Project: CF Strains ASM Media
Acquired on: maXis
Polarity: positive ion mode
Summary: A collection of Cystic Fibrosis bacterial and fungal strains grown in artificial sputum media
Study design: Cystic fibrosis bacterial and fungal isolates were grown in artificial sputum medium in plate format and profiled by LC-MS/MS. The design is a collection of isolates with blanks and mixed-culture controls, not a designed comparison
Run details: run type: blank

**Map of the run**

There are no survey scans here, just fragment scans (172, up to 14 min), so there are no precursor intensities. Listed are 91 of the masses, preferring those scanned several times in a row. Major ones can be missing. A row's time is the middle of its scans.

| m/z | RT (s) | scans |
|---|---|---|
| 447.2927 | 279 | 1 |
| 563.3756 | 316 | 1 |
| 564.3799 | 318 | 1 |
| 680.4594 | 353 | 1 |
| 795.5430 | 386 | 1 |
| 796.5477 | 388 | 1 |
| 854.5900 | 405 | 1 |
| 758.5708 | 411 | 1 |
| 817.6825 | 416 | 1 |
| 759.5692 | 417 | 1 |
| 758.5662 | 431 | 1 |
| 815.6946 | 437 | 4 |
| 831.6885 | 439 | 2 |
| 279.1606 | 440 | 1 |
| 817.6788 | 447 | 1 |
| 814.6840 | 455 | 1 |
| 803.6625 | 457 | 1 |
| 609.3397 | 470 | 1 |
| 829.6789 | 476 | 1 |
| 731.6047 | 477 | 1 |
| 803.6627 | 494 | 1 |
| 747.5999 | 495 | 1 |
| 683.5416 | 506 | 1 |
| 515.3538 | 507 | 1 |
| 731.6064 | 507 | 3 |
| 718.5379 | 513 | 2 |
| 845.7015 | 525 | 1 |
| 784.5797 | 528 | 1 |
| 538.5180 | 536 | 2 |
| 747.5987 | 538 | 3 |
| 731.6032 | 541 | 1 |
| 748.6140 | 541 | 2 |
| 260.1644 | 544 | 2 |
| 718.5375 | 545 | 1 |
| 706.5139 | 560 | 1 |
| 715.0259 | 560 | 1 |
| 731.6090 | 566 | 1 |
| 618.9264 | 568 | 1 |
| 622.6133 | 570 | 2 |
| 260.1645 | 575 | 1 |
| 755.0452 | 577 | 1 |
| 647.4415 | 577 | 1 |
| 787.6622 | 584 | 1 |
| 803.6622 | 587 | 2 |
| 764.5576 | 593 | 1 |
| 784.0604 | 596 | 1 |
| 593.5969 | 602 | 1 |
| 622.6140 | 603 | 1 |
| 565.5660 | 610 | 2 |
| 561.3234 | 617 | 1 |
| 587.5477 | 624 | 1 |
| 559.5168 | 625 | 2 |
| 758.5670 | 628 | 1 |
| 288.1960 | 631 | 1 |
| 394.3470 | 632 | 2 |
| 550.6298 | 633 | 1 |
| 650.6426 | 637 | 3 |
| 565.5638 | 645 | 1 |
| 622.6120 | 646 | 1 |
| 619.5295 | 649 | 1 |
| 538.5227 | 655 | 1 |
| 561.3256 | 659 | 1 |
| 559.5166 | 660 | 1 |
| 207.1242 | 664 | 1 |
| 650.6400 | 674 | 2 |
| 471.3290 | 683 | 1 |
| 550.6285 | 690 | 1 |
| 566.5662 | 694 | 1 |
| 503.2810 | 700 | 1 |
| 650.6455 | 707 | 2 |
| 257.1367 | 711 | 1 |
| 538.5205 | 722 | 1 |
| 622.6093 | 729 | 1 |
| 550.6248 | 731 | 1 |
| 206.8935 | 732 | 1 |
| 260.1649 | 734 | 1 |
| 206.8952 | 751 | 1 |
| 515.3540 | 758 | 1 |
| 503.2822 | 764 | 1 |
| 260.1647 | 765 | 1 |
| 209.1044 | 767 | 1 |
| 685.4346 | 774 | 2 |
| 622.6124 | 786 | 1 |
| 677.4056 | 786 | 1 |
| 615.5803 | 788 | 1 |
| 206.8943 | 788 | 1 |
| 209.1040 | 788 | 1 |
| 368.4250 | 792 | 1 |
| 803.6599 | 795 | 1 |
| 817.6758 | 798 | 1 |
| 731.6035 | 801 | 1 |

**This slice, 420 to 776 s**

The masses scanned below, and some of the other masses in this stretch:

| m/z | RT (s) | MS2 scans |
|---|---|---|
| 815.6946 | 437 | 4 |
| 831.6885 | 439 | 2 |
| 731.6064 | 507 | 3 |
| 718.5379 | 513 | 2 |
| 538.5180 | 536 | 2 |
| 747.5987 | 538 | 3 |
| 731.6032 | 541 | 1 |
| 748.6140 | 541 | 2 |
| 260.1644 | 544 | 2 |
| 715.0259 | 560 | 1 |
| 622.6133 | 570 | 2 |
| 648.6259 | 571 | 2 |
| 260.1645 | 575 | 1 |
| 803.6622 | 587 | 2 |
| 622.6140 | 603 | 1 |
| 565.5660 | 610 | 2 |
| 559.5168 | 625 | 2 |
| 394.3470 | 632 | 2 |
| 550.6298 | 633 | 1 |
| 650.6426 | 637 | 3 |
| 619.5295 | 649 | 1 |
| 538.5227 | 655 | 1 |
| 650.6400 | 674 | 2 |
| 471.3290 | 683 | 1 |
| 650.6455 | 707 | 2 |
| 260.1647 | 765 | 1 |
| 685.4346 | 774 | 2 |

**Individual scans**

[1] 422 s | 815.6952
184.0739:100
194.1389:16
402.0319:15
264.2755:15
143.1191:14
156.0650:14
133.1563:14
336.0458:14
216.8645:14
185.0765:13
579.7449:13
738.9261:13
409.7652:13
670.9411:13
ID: A weak lead: SM 42:1;O2, C47H95N2O6P, [M+H]+.

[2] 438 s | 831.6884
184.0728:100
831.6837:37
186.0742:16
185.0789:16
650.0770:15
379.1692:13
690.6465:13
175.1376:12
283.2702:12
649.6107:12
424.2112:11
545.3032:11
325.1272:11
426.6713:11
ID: Tentative composition C47H96N2O7P+. This scan alone may not settle the call.

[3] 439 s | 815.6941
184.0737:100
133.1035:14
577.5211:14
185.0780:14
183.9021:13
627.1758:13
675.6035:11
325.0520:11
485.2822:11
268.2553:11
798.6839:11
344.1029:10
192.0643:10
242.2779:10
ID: Tentative composition C47H96N2O6P+. This scan alone may not settle the call.

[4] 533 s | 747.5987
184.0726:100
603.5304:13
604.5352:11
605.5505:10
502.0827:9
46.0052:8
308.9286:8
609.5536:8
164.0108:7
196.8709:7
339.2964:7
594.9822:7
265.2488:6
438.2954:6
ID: Probably SM 36:0;O4, C41H85N2O8P, as [M+H-H2O]+.
Peak assignments: m/z 438.2954 C21H45NO6P+; m/z 184.0726 C5H15NO4P+; m/z 164.0108 C4H7NO4P+

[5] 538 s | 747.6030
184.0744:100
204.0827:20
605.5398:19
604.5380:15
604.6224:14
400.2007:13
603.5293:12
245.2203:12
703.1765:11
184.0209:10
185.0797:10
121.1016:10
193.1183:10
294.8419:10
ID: Tentative composition C41H84N2O7P+.
Peak assignments: m/z 193.1183 C7H17N2O4+; m/z 121.1016 C9H13+

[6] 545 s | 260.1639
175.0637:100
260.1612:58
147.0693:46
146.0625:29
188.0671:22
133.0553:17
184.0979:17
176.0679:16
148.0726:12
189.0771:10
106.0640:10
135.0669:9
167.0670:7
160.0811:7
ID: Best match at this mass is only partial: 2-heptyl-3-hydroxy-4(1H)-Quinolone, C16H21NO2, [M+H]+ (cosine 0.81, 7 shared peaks). Tentative formulas, best first: C16H22NO2+ 0.66. If right, neutral C16H21NO2, [M+H]+.

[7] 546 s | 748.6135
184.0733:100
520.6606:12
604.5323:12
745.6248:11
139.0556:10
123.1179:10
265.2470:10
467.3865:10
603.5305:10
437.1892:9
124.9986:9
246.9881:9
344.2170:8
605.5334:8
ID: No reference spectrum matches. Formula: undetermined. Fragments with one fitting formula: 123.1179 C9H15+.

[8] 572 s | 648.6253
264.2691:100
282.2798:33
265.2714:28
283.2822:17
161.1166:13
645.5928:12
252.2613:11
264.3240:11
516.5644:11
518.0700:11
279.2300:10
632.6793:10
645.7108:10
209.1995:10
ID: Probably Cer 42:2;O2, C42H81NO3, as [M+H]+.
Peak assignments: m/z 282.2798 C18H36NO+; m/z 279.2300 C18H31O2+; m/z 264.2691 C18H34N+; m/z 161.1166 C8H17O3+

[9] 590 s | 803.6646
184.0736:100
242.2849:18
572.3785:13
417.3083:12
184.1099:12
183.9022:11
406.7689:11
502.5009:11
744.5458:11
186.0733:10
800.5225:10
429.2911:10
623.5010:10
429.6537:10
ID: Tentative composition C45H92N2O7P+.
Peak assignments: m/z 623.5010 C34H72O7P+; m/z 502.5009 C34H64NO+; m/z 242.2849 C16H36N+; m/z 184.1099 C6H19NO3P+; m/z 184.0736 C5H15NO4P+

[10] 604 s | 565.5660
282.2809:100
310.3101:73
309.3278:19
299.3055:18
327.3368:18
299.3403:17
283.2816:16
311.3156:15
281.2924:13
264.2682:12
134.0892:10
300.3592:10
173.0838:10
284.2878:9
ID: Tentative composition C36H73N2O2+.
Structure candidates for C36H72N2O2 [M+H]+, most likely first: N-[2-(hexadecanoylamino)ethyl]octadecanamide, CCCCCCCCCCCCCCCCCC(=O)NCCNC(=O)CCCCCCCCCCCCCCC: 20%; N-[4-(hexadecanoylamino)butyl]hexadecanamide, CCCCCCCCCCCCCCCC(=O)NCCCCNC(=O)CCCCCCCCCCCCCCC: 10%; not listed: 70%
Peak assignments: m/z 327.3368 C20H43N2O+; m/z 310.3101 C20H40NO+; m/z 309.3278 C20H41N2+; m/z 299.3403 C19H43N2+; m/z 299.3055 C18H39N2O+; m/z 282.2809 C18H36NO+; m/z 264.2682 C18H34N+

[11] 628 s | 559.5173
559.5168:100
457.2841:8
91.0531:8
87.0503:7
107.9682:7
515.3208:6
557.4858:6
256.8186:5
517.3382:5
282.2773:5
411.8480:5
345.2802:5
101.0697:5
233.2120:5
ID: Ion formula C34H68N2NaO2+; adduct and structure open. This ion alone may not settle the call.

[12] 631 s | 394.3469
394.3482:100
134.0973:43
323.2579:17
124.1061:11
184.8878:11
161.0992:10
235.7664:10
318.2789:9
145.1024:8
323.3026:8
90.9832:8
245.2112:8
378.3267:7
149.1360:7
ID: Tentatively DODPA, CC(C)(C)CC(C)(C)c1ccc(Nc2ccc(C(C)(C)CC(C)(C)C)cc2)cc1 or a related isomer (C28H43N, [M+H]+).

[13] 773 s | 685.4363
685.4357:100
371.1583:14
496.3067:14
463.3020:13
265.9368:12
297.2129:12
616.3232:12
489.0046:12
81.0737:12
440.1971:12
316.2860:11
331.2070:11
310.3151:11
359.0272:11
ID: Ion formula C42H63NaO4P+; adduct and structure open. This ion alone may not settle the call.

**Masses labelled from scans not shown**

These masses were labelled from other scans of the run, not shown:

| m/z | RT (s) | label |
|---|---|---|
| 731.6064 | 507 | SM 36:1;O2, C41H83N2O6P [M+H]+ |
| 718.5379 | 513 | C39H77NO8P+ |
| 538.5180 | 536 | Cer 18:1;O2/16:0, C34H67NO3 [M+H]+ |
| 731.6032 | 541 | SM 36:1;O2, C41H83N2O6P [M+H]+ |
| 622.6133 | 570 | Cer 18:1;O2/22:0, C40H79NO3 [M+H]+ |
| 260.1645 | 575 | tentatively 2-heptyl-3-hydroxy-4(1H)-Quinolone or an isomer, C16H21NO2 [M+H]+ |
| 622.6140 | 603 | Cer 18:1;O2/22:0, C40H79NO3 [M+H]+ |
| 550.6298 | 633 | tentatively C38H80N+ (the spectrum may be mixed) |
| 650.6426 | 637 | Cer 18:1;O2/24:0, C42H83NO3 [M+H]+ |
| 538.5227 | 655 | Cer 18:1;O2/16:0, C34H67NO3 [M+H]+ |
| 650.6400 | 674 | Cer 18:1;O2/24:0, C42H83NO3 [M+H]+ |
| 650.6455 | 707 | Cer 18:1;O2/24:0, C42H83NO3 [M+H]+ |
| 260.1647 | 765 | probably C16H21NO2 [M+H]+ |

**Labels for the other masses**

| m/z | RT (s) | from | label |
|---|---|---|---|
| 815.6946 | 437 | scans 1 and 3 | tentatively SM 42:1;O2, C47H95N2O6P [M+H]+ |
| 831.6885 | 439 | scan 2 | tentatively C47H96N2O7P+ |
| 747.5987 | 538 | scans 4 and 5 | likely SM 36:0;O4, C41H85N2O8P [M+H-H2O]+ |
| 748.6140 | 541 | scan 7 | unknown |
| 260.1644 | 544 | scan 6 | unknown |
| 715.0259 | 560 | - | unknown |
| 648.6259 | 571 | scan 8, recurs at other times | likely Cer 42:2;O2, C42H81NO3 [M+H]+ (perhaps background, or a peak's tail) |
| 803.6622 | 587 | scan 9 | tentatively C45H92N2O7P+ |
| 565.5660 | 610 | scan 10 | tentatively C36H73N2O2+ |
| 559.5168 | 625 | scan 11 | probably C34H68N2NaO2+ |
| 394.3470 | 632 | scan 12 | tentatively DODPA or an isomer, C28H43N [M+H]+, usually a lab contaminant |
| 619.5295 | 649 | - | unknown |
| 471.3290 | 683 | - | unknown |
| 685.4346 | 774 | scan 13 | probably C42H63NaO4P+ |